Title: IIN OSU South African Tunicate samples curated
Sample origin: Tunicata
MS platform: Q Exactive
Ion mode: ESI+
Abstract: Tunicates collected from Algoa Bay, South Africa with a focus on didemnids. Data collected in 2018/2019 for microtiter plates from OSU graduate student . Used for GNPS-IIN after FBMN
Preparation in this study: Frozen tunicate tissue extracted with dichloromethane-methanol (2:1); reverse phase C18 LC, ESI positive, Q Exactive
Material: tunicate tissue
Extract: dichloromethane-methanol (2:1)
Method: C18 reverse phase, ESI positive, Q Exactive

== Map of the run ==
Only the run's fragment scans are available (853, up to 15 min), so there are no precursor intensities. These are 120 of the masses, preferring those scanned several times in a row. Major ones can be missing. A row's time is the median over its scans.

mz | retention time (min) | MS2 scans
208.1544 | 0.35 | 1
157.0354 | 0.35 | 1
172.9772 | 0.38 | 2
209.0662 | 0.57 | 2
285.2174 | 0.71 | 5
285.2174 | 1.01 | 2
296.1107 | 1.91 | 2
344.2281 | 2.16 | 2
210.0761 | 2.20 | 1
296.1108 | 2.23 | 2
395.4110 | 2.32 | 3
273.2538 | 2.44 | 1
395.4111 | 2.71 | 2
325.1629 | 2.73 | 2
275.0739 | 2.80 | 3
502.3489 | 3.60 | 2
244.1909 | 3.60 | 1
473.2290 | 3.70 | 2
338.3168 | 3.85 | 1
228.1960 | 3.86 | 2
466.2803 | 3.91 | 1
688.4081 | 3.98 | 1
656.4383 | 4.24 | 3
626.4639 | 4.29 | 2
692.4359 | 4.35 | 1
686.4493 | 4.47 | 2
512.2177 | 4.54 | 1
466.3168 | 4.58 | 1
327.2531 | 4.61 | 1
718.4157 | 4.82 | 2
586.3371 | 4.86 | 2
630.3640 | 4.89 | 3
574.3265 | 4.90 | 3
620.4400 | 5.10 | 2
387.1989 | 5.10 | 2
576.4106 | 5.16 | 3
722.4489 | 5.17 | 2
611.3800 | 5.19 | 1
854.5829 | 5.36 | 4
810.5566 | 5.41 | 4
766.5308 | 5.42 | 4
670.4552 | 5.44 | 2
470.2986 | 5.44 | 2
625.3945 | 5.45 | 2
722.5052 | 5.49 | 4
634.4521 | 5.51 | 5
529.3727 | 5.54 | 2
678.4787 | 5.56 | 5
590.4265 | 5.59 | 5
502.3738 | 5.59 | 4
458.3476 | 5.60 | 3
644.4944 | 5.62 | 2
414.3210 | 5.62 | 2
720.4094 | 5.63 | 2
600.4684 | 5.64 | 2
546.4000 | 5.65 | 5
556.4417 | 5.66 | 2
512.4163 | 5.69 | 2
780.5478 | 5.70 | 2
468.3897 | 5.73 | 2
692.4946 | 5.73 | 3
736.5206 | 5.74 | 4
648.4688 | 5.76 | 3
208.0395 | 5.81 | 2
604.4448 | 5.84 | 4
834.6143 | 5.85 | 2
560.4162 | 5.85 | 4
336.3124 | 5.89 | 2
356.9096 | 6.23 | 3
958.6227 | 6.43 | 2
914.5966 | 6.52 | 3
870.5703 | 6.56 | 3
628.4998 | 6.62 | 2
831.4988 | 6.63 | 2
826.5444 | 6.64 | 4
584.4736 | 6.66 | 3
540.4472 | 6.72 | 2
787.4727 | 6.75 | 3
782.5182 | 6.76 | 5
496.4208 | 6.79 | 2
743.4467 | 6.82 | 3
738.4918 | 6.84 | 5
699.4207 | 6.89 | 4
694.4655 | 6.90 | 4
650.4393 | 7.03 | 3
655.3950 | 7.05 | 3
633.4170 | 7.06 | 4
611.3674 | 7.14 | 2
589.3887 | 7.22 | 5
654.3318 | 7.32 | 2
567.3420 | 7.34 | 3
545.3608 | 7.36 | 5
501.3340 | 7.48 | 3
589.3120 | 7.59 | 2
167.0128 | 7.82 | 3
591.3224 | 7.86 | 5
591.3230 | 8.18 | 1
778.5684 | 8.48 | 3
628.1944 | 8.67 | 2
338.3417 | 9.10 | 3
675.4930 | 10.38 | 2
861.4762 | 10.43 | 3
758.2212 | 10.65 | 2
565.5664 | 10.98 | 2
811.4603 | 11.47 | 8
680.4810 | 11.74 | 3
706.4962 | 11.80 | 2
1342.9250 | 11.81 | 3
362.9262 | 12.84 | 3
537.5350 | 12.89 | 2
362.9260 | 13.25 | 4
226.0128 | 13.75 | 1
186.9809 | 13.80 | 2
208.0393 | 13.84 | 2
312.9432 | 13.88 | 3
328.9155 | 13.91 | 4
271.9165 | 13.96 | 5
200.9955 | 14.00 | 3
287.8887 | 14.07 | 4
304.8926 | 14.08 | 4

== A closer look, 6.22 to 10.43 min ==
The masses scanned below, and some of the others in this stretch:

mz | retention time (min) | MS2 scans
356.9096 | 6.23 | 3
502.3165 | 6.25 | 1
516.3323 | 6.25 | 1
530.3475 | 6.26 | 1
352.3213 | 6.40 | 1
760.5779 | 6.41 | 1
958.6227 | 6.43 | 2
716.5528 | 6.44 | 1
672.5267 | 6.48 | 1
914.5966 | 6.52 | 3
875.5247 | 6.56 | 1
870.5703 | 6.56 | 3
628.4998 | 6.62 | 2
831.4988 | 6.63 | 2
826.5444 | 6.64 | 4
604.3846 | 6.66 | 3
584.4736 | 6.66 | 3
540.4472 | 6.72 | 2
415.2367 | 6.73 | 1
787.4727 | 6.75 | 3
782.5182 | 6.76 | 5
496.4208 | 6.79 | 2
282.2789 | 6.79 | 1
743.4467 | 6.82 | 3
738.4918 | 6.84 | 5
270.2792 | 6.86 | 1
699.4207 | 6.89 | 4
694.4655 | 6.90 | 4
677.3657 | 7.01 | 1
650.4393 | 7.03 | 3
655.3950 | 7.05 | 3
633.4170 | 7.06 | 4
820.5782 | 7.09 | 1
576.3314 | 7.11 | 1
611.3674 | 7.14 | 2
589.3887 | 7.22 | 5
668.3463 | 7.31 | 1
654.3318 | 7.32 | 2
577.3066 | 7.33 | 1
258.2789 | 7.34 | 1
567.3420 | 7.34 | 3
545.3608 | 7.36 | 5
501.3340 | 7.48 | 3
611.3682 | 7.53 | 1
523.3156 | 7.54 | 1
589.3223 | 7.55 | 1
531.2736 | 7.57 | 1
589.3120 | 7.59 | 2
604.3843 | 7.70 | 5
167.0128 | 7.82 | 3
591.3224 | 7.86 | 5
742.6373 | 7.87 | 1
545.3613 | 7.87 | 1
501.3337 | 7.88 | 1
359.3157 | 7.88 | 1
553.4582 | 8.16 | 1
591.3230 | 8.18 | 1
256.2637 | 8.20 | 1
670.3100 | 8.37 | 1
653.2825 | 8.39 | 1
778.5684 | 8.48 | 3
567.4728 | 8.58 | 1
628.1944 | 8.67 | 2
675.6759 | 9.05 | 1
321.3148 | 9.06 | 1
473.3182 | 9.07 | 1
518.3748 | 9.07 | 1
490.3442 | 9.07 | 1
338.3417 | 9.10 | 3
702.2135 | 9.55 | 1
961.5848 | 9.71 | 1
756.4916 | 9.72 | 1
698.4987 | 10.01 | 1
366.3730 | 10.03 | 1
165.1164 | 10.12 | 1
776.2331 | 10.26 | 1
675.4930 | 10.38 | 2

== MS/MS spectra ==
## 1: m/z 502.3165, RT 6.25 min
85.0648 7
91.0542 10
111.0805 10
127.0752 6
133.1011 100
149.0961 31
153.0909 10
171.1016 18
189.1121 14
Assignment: [M+NH4]+ of C29H40O6; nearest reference CCCc1ccc(C2OC(C(O)CO)C3OC(c4ccc(CCC)cc4)OC(CCC)C3O2)cc1, or a close isomer. Class: Benzenoids > Benzene and substituted derivatives.
Peak assignments:
  189.1121 = C9H17O4+
  171.1016 = C9H15O3+
  153.0909 = C9H13O2+
  149.0961 = C10H13O+
  133.1011 = C10H13+
  91.0542 = C7H7+
  85.0648 = C5H9O+

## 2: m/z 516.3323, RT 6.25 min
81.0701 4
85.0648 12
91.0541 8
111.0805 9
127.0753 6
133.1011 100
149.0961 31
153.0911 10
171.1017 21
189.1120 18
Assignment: Ranked ion formulas (unconfirmed): C30H46NO6+ 0.89. Under C30H46NO6+: fragment formulas: 189.1120 C9H17O4+, 171.1017 C9H15O3+, 153.0911 C9H13O2+, 149.0961 C10H13O+, 133.1011 C10H13+, 127.0753 C7H11O2+, 111.0805 C7H11O+, 91.0541 C7H7+, 85.0648 C5H9O+, 81.0701 C6H9+.

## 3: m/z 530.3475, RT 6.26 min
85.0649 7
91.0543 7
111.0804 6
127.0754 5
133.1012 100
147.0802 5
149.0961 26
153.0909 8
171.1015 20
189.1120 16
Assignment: Likely formula C31H44O6 ([M+NH4]+, ion C31H48NO6+). (p = 0.90). Class: Benzene and substituted derivatives.
Peak assignments:
  189.1120 = C9H17O4+
  171.1015 = C9H15O3+
  153.0909 = C9H13O2+
  149.0961 = C10H13O+
  147.0802 = C10H11O+
  133.1012 = C10H13+
  127.0754 = C7H11O2+
  111.0804 = C7H11O+
  91.0543 = C7H7+
  85.0649 = C5H9O+

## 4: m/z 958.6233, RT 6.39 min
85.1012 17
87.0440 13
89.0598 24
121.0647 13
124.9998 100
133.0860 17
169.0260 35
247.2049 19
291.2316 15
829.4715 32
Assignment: By mass alone: 133.0860 C6H13O3+, 121.0647 C8H9O+, 89.0598 C4H9O2+, 87.0440 C4H7O2+, 85.1012 C6H13+. Often a marker: 133.0860 (polyethylene glycol unit), 89.0598 (polyethylene glycol unit); isomers are possible.

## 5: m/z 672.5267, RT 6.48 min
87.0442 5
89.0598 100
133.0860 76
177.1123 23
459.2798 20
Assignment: Likely formula C34H70O11 ([M+NH4]+, ion C34H74NO11+). (p = 0.93).
Chance of each structure for C34H70O11 [M+NH4]+:
  0.28 CCCCCCCCCCCCCCOCCOCCOCCOCCOCCOCCOCCOCCOCCOCCO
  0.05 CCCCCCCCCCCCC(C)OCCOCCOCCOCCOCCOCCOCCOCCOCCOCCO (in silico)
  0.67 not listed
Peak assignments:
  459.2798 = C20H43O11+
  177.1123 = C8H17O4+
  133.0860 = C6H13O3+
  89.0598 = C4H9O2+
  87.0442 = C4H7O2+

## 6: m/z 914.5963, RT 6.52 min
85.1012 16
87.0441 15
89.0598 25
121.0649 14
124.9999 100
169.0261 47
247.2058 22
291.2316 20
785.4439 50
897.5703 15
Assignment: Mass differences fit NH3 to 897.5703. By mass alone: 121.0649 C8H9O+, 89.0598 C4H9O2+, 87.0441 C4H7O2+, 85.1012 C6H13+. Often a marker: 89.0598 (polyethylene glycol unit); isomers are possible.

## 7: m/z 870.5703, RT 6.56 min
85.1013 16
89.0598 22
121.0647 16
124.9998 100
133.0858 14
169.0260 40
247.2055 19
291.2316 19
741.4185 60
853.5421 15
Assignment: Mass differences fit NH3 to 853.5421. By mass alone: 133.0858 C6H13O3+, 121.0647 C8H9O+, 89.0598 C4H9O2+, 85.1013 C6H13+. Often a marker: 89.0598 (polyethylene glycol unit); isomers are possible.

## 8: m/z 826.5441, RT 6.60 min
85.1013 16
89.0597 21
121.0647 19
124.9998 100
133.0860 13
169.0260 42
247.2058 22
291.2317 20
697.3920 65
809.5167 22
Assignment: Ion formula probably C41H81NO13P+. This spectrum alone may not be enough to confirm it. (p = 0.56).
Peak assignments:
  809.5167 = C41H78O13P+ loss of NH3
  697.3920 = C33H62O13P+ loss of C8H19N
  291.2317 = C19H31O2+
  247.2058 = C17H27O+
  169.0260 = C4H10O5P+
  133.0860 = C6H13O3+
  124.9998 = C2H6O4P+
  121.0647 = C8H9O+
  89.0597 = C4H9O2+
  85.1013 = C6H13+

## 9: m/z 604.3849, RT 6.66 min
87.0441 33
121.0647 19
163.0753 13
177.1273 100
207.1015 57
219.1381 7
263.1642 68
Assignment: Likely Cc1cc(CCC(=O)OCCOCCOCCOC(=O)CCc2cc(C)c(O)c(C(C)(C)C)c2)cc(C(C)(C)C)c1O (C34H50O8, [M+NH4]+). (p = 0.84).
Chance of each structure for C34H50O8 [M+NH4]+:
  0.84 Cc1cc(CCC(=O)OCCOCCOCCOC(=O)CCc2cc(C)c(O)c(C(C)(C)C)c2)cc(C(C)(C)C)c1O
  0.16 not listed
Peak assignments:
  263.1642 = C16H23O3+ (piece *CCOC(=O)CCc1cc(C)c(O)c(C(C)(C)C)c1)
  219.1381 = C14H19O2+ (piece *C(=O)CCc1cc(C)c(O)c(C(C)(C)C)c1)
  207.1015 = C12H15O3+
  177.1273 = C12H17O+ (piece *Cc1cc(C)c(O)c(C(C)(C)C)c1)
  163.0753 = C10H11O2+
  121.0647 = C8H9O+
  87.0441 = C4H7O2+

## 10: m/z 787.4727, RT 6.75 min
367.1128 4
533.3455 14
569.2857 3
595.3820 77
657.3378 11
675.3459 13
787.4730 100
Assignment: Likely formula C39H73O12P ([M+Na]+, ion C39H73NaO12P+). Another ion of the same compound would help confirm this. (p = 0.88).
Peak assignments:
  787.4730 = C39H73NaO12P+ (precursor)
  675.3459 = C31H57NaO12P+ loss of C8H16
  657.3378 = C31H55NaO11P+ loss of C8H18O
  569.2857 = C27H47NaO9P+

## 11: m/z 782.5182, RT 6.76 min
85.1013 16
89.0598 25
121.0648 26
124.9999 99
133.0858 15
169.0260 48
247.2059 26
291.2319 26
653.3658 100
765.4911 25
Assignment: Comes out with scan 10, and together they fit one molecule, C39H73O12P, as [M+Na]+ there and [M+NH4]+ here. So this ion is probably C39H77NO12P+.
Peak assignments:
  765.4911 = C39H74O12P+ loss of NH3
  653.3658 = C31H58O12P+ loss of C8H19N
  291.2319 = C19H31O2+
  247.2059 = C17H27O+
  169.0260 = C4H10O5P+
  133.0858 = C6H13O3+
  124.9999 = C2H6O4P+
  121.0648 = C8H9O+
  89.0598 = C4H9O2+
  85.1013 = C6H13+

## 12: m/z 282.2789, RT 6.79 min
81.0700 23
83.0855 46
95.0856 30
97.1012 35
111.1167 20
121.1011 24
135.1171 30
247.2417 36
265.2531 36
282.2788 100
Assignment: Level 3: C18H35NO | [M+H]+ | FA 18:1 amide or isomer.
Peak assignments:
  282.2788 = C18H36NO+ (precursor)
  265.2531 = C18H33O+ loss of NH3
  247.2417 = C18H31+ loss of H2O + NH3
  135.1171 = C10H15+
  121.1011 = C9H13+
  111.1167 = C8H15+ loss of C10H21NO
  97.1012 = C7H13+ loss of C11H23NO
  95.0856 = C7H11+ loss of C11H25NO
  83.0855 = C6H11+ loss of C12H25NO
  81.0700 = C6H9+

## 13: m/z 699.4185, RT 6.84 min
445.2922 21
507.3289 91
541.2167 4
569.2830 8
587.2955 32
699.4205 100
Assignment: Likely formula C35H65O10P ([M+Na]+, ion C35H65NaO10P+). Another ion of the same compound would help confirm this. (p = 0.78).
Peak assignments:
  699.4205 = C35H65NaO10P+ (precursor)
  587.2955 = C27H49NaO10P+ loss of C8H16
  569.2830 = C27H47NaO9P+ loss of C8H18O
  507.3289 = C27H48NaO7+ loss of C8H17O3P

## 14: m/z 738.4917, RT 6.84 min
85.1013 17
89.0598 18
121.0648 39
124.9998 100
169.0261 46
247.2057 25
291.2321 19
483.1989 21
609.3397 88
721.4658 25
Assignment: Likely formula C37H69O11P ([M+NH4]+, ion C37H73NO11P+). (p = 0.80).
Peak assignments:
  721.4658 = C37H70O11P+ loss of NH3
  609.3397 = C29H54O11P+ loss of C8H19N
  483.1989 = C20H36O11P+
  291.2321 = C19H31O2+
  247.2057 = C17H27O+
  169.0261 = C4H10O5P+
  124.9998 = C2H6O4P+
  121.0648 = C8H9O+
  85.1013 = C6H13+

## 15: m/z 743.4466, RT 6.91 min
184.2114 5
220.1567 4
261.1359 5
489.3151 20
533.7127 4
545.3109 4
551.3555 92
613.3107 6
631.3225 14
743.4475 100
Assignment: Elutes with scan 14, and together they fit one molecule, C37H69O11P, as [M+NH4]+ there and [M+Na]+ here. So this ion is probably C37H69NaO11P+.
Peak assignments:
  743.4475 = C37H69NaO11P+ (precursor)
  631.3225 = C29H53NaO11P+ loss of C8H16
  613.3107 = C29H51NaO10P+ loss of C8H18O
  545.3109 = C24H50O11P+ loss of C13H19Na

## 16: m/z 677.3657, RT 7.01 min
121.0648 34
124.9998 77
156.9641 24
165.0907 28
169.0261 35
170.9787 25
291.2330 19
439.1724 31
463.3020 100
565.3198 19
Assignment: By mass alone: 121.0648 C8H9O+.

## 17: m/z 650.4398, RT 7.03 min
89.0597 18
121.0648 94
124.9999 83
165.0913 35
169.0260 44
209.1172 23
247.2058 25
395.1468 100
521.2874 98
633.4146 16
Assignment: Composition C33H65NO9P+; not identified further. (p = 0.92).
Peak assignments:
  633.4146 = C33H62O9P+ loss of NH3
  521.2874 = C25H46O9P+ loss of C8H19N
  395.1468 = C16H28O9P+
  247.2058 = C17H27O+
  209.1172 = C12H17O3+
  169.0260 = C4H10O5P+
  165.0913 = C10H13O2+
  124.9999 = C2H6O4P+
  121.0648 = C8H9O+

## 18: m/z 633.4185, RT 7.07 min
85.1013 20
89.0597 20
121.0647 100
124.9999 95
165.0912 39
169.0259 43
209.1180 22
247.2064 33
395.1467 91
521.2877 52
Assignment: Ion formula probably C33H61O11+. (p = 0.51).
Peak assignments:
  247.2064 = C17H27O+
  209.1180 = C12H17O3+
  165.0912 = C10H13O2+
  121.0647 = C8H9O+
  89.0597 = C4H9O2+
  85.1013 = C6H13+

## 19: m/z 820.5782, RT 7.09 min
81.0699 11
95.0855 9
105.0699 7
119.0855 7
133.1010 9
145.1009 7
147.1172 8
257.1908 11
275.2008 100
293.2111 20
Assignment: By mass alone: 147.1172 C11H15+, 145.1009 C11H13+, 133.1010 C10H13+, 119.0855 C9H11+, 105.0699 C8H9+, 95.0855 C7H11+, 81.0699 C6H9+.

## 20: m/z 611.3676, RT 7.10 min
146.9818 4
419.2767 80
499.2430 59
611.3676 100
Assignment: Likely formula C31H57O8P ([M+Na]+, ion C31H57NaO8P+). Another ion of the same compound would help confirm this. (p = 0.76).
Peak assignments:
  611.3676 = C31H57NaO8P+ (precursor)
  499.2430 = C23H41NaO8P+ loss of C8H16
  419.2767 = C23H40NaO5+ loss of C8H17O3P
  146.9818 = C2H5NaO4P+

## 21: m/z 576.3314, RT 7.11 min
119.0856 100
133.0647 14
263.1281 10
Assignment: Ranked ion formulas (unconfirmed): C35H46NO6+ 0.55. Under C35H46NO6+: assigned product ions: 263.1281 C15H19O4+, 133.0647 C9H9O+, 119.0856 C9H11+.

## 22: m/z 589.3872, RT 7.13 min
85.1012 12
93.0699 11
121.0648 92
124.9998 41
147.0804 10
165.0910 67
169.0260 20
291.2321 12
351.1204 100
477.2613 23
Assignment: Likely formula C31H57O8P ([M+H]+, ion C31H58O8P+). (p = 0.82).
Peak assignments:
  477.2613 = C23H42O8P+ loss of C8H16
  351.1204 = C14H24O8P+
  291.2321 = C19H31O2+
  169.0260 = C4H10O5P+
  165.0910 = C10H13O2+
  147.0804 = C10H11O+
  124.9998 = C2H6O4P+
  121.0648 = C8H9O+
  93.0699 = C7H9+
  85.1012 = C6H13+

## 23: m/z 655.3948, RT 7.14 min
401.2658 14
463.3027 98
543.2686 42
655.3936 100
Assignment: Likely formula C33H61O9P ([M+Na]+, ion C33H61NaO9P+). Another ion of the same compound would help confirm this. (p = 0.85).
Peak assignments:
  655.3936 = C33H61NaO9P+ (precursor)
  543.2686 = C25H45NaO9P+ loss of C8H16
  463.3027 = C25H44NaO6+ loss of C8H17O3P

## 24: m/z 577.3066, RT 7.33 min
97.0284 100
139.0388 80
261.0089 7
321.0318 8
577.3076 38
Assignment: By mass alone: 139.0388 C7H7O3+, 97.0284 C5H5O2+.

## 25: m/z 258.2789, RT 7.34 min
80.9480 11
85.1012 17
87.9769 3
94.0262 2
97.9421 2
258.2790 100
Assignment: Composition C16H36NO+; not identified further. (p = 0.93).
Peak assignments:
  258.2790 = C16H36NO+ (precursor)
  85.1012 = C6H13+ loss of C10H23NO

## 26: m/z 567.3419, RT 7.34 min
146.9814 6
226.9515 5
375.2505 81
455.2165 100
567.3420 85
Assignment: Likely formula C29H53O7P ([M+Na]+, ion C29H53NaO7P+). Another ion of the same compound would help confirm this. (p = 0.92).
Peak assignments:
  567.3420 = C29H53NaO7P+ (precursor)
  455.2165 = C21H37NaO7P+ loss of C8H16
  375.2505 = C21H36NaO4+ loss of C8H17O3P
  146.9814 = C2H5NaO4P+

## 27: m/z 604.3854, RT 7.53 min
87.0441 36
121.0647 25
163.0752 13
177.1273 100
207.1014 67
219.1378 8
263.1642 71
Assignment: Likely Cc1cc(CCC(=O)OCCOCCOCCOC(=O)CCc2cc(C)c(O)c(C(C)(C)C)c2)cc(C(C)(C)C)c1O (C34H50O8, [M+NH4]+). (p = 0.84). Class: Benzene and substituted derivatives.
Chance of each structure for C34H50O8 [M+NH4]+:
  0.84 Cc1cc(CCC(=O)OCCOCCOCCOC(=O)CCc2cc(C)c(O)c(C(C)(C)C)c2)cc(C(C)(C)C)c1O
  0.16 not listed
Peak assignments:
  263.1642 = C16H23O3+ (piece *CCOC(=O)CCc1cc(C)c(O)c(C(C)(C)C)c1)
  219.1378 = C14H19O2+ (piece *C(=O)CCc1cc(C)c(O)c(C(C)(C)C)c1)
  207.1014 = C12H15O3+
  177.1273 = C12H17O+ (piece *Cc1cc(C)c(O)c(C(C)(C)C)c1)
  163.0752 = C10H11O2+
  121.0647 = C8H9O+
  87.0441 = C4H7O2+

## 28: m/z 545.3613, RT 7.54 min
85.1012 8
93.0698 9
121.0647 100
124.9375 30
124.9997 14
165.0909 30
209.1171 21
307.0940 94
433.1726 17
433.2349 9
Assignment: Elutes with scan 26, and together they fit one molecule, C29H53O7P, as [M+Na]+ there and [M+H]+ here. So this ion is probably C29H54O7P+.
Peak assignments:
  433.2349 = C21H38O7P+ loss of C8H16
  307.0940 = C12H20O7P+
  209.1171 = C12H17O3+
  165.0909 = C10H13O2+
  124.9997 = C2H6O4P+
  121.0647 = C8H9O+
  93.0698 = C7H9+
  85.1012 = C6H13+

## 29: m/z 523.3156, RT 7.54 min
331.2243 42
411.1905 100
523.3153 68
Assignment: Ranked ion formulas (unconfirmed): C27H49NaO6P+ 0.15.

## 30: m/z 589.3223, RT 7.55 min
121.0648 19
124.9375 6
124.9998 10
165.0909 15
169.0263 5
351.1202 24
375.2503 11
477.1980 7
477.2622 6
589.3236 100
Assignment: Ion formula probably C29H49O12+. This spectrum alone may not be enough to confirm it.

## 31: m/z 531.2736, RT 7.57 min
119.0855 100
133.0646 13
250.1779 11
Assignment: Ranked ion formulas (unconfirmed): C33H39O6+ 0.62; C25H43N2O8S+ 0.37. Under C33H39O6+: peaks explained: 133.0646 C9H9O+, 119.0855 C9H11+.

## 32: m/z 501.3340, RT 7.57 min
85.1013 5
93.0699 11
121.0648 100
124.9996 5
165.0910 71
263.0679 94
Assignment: Ranked ion formulas (unconfirmed): C27H50O6P+ 0.72. If right, neutral C27H49O6P, [M+H]+. Under C27H50O6P+: assigned product ions: 263.0679 C10H16O6P+, 165.0910 C10H13O2+, 124.9996 C2H6O4P+, 121.0648 C8H9O+, 93.0699 C7H9+, 85.1013 C6H13+.

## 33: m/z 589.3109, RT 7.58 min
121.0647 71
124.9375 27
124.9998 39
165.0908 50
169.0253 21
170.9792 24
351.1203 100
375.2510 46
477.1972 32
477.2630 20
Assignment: By mass alone: 121.0647 C8H9O+.

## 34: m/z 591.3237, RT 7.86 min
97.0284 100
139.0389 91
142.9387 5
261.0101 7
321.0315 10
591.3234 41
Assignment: By mass alone: 139.0389 C7H7O3+, 97.0284 C5H5O2+. Ranked ion formulas (unconfirmed): C28H52N2O7PS+ 0.15.

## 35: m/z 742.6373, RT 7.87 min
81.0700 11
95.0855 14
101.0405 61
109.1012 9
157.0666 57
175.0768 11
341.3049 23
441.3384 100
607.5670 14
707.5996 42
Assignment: Level 3: DG 18:0_26:6 | C47H80O5 | [M+NH4]+.
Peak assignments:
  707.5996 = C47H79O4+ loss of H2O + NH3
  607.5670 = C39H75O4+ loss of C8H9NO
  341.3049 = C21H41O3+
  109.1012 = C8H13+
  95.0855 = C7H11+
  81.0700 = C6H9+

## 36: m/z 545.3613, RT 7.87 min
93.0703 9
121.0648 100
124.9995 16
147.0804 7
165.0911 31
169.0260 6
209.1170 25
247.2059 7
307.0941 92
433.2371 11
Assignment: Likely formula C29H53O7P ([M+H]+, ion C29H54O7P+). (p = 0.98).
Peak assignments:
  307.0941 = C12H20O7P+
  247.2059 = C17H27O+
  209.1170 = C12H17O3+
  169.0260 = C4H10O5P+
  165.0911 = C10H13O2+
  147.0804 = C10H11O+
  124.9995 = C2H6O4P+
  121.0648 = C8H9O+
  93.0703 = C7H9+

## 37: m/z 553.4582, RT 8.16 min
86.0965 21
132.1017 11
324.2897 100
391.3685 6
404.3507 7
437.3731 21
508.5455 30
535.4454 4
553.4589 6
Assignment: Ion formula probably C32H61N2O5+. (p = 0.82).
Peak assignments:
  553.4589 = C32H61N2O5+ (precursor)
  535.4454 = C32H59N2O4+ loss of H2O
  437.3731 = C26H49N2O3+ loss of C6H12O2
  404.3507 = C26H46NO2+ loss of C6H15NO3
  391.3685 = C25H47N2O+ loss of C7H14O4
  324.2897 = C20H38NO2+
  132.1017 = C6H14NO2+
  86.0965 = C5H12N+

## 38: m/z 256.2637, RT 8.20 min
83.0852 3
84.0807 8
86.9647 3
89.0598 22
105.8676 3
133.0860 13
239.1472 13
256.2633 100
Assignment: Ion formula probably C16H34NO+.

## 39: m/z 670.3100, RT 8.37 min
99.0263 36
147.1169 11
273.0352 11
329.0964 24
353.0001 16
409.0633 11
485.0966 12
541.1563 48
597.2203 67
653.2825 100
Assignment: Mass differences fit NH3 to 653.2825. By mass alone: 147.1169 C11H15+.

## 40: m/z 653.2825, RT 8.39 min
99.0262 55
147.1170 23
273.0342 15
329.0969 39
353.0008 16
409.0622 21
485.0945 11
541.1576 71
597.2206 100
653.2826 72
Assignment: Mass differences fit C4H8 to 597.2206. By mass alone: 147.1170 C11H15+.

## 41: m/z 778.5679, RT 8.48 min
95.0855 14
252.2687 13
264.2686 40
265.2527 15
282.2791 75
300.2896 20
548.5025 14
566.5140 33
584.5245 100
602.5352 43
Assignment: Mass differences fit C6H8O6 to 602.5352. By mass alone: 95.0855 C7H11+.

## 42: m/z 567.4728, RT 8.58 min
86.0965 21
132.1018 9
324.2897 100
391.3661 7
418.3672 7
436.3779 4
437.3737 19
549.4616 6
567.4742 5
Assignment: Ion formula probably C33H63N2O5+. (p = 0.79).
Peak assignments:
  567.4742 = C33H63N2O5+ (precursor)
  549.4616 = C33H61N2O4+ loss of H2O
  437.3737 = C26H49N2O3+ loss of C7H14O2
  436.3779 = C27H50NO3+ loss of C6H13NO2
  418.3672 = C27H48NO2+ loss of C6H15NO3
  324.2897 = C20H38NO2+
  132.1018 = C6H14NO2+
  86.0965 = C5H12N+

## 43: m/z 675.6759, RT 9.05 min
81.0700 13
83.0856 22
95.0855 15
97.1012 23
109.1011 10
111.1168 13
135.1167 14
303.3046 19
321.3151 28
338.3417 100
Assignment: Composition C44H87N2O2+; not identified further. (p = 0.99). Class: Fatty Acyls.
Peak assignments:
  338.3417 = C22H44NO+
  321.3151 = C22H41O+
  303.3046 = C22H39+
  135.1167 = C10H15+
  111.1168 = C8H15+
  109.1011 = C8H13+
  97.1012 = C7H13+
  95.0855 = C7H11+
  83.0856 = C6H11+
  81.0700 = C6H9+

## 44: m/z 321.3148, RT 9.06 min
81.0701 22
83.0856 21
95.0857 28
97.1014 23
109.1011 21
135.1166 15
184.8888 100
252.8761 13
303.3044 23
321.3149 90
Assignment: Composition C22H41O+; not identified further. Possibly formed in the source. (p = 1.00).
Peak assignments:
  321.3149 = C22H41O+ (precursor)
  303.3044 = C22H39+ loss of H2O
  135.1166 = C10H15+ loss of C12H26O
  109.1011 = C8H13+
  97.1014 = C7H13+
  95.0857 = C7H11+
  83.0856 = C6H11+
  81.0701 = C6H9+

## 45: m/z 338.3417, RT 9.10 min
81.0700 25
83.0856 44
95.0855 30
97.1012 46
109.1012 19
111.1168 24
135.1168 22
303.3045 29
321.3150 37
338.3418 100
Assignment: Composition C22H44NO+; not identified further. (p = 1.00). Class: Fatty Acyls. Possibly formed in the source.
Peak assignments:
  338.3418 = C22H44NO+ (precursor)
  321.3150 = C22H41O+ loss of NH3
  303.3045 = C22H39+ loss of H2O + NH3
  135.1168 = C10H15+
  111.1168 = C8H15+
  109.1012 = C8H13+
  97.1012 = C7H13+
  95.0855 = C7H11+
  83.0856 = C6H11+
  81.0700 = C6H9+

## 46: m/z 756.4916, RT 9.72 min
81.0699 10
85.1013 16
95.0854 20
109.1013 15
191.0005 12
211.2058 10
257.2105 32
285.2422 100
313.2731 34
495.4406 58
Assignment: Lipid: SQDG 14:0_14:0 (C37H70O12S, [M+NH4]+).
Peak assignments:
  495.4406 = C31H59O4+
  313.2731 = C19H37O3+
  285.2422 = C17H33O3+
  257.2105 = C15H29O3+
  211.2058 = C14H27O+
  191.0005 = C6H7O5S+
  109.1013 = C8H13+
  95.0854 = C7H11+
  85.1013 = C6H13+
  81.0699 = C6H9+

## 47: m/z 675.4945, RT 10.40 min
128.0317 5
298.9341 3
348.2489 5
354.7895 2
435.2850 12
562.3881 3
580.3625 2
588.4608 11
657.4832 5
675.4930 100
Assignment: Likely formula C37H68N2O7 ([M+Na]+, ion C37H68N2NaO7+). (p = 0.95).
Chance of each structure for C37H68N2O7 [M+Na]+:
  0.48 CC(C)CCCCCCCC=CCCC(=O)OC(CCCCCCCCCCCC(C)C)CC(=O)NCC(=O)NC(CO)C(=O)O
  0.12 CCCCCC=CCCCCCCCC(=O)OC(CCCCCCCC)CCCCCCCC(=O)NCC(=O)NC(CO)C(=O)O
  0.40 not listed
Peak assignments:
  675.4930 = C37H68N2NaO7+ (precursor)
  657.4832 = C37H66N2NaO6+ loss of H2O
  435.2850 = C24H39N2O5+
  128.0317 = C3H7NNaO3+

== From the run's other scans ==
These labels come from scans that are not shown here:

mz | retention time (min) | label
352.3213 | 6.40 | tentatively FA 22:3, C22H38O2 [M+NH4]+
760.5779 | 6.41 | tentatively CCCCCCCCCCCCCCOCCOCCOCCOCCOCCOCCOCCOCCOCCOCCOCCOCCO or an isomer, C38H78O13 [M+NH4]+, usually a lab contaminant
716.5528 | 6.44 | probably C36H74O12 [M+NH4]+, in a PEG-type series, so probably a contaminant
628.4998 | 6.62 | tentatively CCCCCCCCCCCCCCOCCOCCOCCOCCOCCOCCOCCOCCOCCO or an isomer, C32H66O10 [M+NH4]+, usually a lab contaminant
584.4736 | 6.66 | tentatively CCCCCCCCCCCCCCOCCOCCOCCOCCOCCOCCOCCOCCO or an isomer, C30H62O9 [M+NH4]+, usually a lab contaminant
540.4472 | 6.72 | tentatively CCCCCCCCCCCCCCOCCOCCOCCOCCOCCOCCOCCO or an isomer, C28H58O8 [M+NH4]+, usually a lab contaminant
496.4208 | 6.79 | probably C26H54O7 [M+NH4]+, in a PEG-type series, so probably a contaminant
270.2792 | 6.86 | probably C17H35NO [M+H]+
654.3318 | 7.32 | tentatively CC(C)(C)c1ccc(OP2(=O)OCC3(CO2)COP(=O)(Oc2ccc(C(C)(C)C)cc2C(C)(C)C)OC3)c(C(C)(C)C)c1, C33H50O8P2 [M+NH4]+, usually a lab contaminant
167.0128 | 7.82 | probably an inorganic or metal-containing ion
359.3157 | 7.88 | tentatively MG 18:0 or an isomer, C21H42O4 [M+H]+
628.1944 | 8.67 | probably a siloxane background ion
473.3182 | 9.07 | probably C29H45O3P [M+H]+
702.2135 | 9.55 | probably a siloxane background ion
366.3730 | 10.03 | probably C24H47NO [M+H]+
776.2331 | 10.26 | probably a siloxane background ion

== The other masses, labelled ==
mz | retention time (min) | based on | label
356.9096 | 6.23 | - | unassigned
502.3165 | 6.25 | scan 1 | tentatively CCCc1ccc(C2OC(C(O)CO)C3OC(c4ccc(CCC)cc4)OC(CCC)C3O2)cc1 or an isomer, C29H40O6 [M+NH4]+
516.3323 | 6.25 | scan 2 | unassigned
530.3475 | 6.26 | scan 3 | probably C31H44O6 [M+NH4]+
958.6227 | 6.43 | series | probably an ethoxylated polymer, one of a series with steps of C2H4O
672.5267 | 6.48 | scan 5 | probably C34H70O11 [M+NH4]+, in a PEG-type series, so probably a contaminant
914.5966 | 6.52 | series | probably an ethoxylated polymer, one of a series with steps of C2H4O
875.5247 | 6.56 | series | probably an ethoxylated polymer, one of a series with steps of C2H4O
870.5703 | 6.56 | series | probably an ethoxylated polymer, one of a series with steps of C2H4O
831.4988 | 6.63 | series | probably an ethoxylated polymer, one of a series with steps of C2H4O
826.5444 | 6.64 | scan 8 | tentatively C41H81NO13P+, in a PEG-type series, so probably a contaminant
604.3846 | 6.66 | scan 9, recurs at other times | likely Cc1cc(CCC(=O)OCCOCCOCCOC(=O)CCc2cc(C)c(O)c(C(C)(C)C)c2)cc(C(C)(C)C)c1O, C34H50O8 [M+NH4]+, usually a lab contaminant (perhaps background, or a peak's tail)
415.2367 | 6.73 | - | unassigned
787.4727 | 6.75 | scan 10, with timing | probably [M+Na]+ of the molecule that gives 782.5182 (C39H73O12P), in a PEG-type series, so probably a contaminant
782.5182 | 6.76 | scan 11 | probably C39H73O12P [M+NH4]+, in a PEG-type series, so probably a contaminant
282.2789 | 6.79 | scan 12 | tentatively FA 18:1 amide or an isomer, C18H35NO [M+H]+, usually a lab contaminant
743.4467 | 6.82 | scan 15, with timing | probably [M+Na]+ of the molecule that gives 738.4918 (C37H69O11P), in a PEG-type series, so probably a contaminant
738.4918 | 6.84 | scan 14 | probably C37H69O11P [M+NH4]+, in a PEG-type series, so probably a contaminant
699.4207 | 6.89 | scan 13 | probably C35H65O10P [M+Na]+, in a PEG-type series, so probably a contaminant
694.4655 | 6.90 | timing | probably [M+NH4]+ of the molecule that gives 699.4207 (C35H65O10P), in a PEG-type series, so probably a contaminant
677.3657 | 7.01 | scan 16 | unassigned
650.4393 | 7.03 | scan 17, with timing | probably [M+NH4]+ of the molecule that gives 655.3950 (C33H61O9P), in a PEG-type series, so probably a contaminant
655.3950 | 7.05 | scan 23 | probably C33H61O9P [M+Na]+, in a PEG-type series, so probably a contaminant
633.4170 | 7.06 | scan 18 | tentatively C33H61O11+
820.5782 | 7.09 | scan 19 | unassigned
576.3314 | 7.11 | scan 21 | unassigned
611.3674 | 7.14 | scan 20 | probably C31H57O8P [M+Na]+, in a PEG-type series, so probably a contaminant
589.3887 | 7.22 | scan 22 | probably C31H57O8P [M+H]+
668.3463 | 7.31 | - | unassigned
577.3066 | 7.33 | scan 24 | unassigned
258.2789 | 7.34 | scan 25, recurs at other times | C16H36NO+ (perhaps background, or a peak's tail)
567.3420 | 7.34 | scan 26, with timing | probably [M+Na]+ of the molecule that gives 545.3608 (C29H53O7P)
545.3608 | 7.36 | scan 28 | probably C29H53O7P [M+H]+
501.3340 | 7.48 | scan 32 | unassigned
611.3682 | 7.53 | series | probably an ethoxylated polymer, one of a series with steps of C2H4O
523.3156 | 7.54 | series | probably an ethoxylated polymer, one of a series with steps of C2H4O
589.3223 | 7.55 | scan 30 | tentatively C29H49O12+
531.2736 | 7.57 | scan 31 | unassigned
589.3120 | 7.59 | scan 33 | unassigned
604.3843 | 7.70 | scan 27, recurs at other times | likely Cc1cc(CCC(=O)OCCOCCOCCOC(=O)CCc2cc(C)c(O)c(C(C)(C)C)c2)cc(C(C)(C)C)c1O, C34H50O8 [M+NH4]+, usually a lab contaminant (perhaps background, or a peak's tail)
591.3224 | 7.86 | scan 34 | unassigned
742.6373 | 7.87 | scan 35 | DG 18:0_26:6, C47H80O5 [M+NH4]+
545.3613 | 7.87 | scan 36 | probably C29H53O7P [M+H]+
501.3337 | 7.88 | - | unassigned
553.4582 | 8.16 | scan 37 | tentatively C32H61N2O5+
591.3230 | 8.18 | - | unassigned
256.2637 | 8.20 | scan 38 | tentatively C16H34NO+
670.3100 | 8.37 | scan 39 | unassigned
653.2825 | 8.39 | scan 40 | unassigned
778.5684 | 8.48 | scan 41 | unassigned
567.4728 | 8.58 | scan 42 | tentatively C33H63N2O5+
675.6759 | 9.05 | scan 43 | C44H87N2O2+
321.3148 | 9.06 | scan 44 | C22H41O+
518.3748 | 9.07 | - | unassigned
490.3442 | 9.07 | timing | probably [M+NH4]+ of the molecule that gives 473.3182 (C29H45O3P)
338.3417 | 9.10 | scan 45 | C22H44NO+
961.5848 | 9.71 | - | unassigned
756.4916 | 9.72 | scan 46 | SQDG 14:0_14:0, C37H70O12S [M+NH4]+
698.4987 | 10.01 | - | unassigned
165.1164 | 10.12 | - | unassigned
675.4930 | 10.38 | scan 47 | probably C37H68N2O7 [M+Na]+

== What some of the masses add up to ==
- At 6.76 min, 2 masses probably come from one molecule, C39H73O12P, in a PEG-type series, so probably a contaminant: 782.5182 [M+NH4]+ and 787.4727 [M+Na]+.
- At 6.84 min, 2 masses probably come from one molecule, C37H69O11P, in a PEG-type series, so probably a contaminant: 738.4918 [M+NH4]+ and 743.4467 [M+Na]+.
- At 6.89 min, 2 masses probably come from one molecule, C35H65O10P, in a PEG-type series, so probably a contaminant: 699.4207 [M+Na]+ and 694.4655 [M+NH4]+.
- At 7.05 min, 2 masses probably come from one molecule, C33H61O9P, in a PEG-type series, so probably a contaminant: 655.3950 [M+Na]+ and 650.4393 [M+NH4]+.
- At 7.36 min, 2 masses probably come from one molecule, C29H53O7P: 545.3608 [M+H]+ and 567.3420 [M+Na]+.
- At 9.07 min, 2 masses probably come from one molecule, C29H45O3P: 473.3182 [M+H]+ and 490.3442 [M+NH4]+.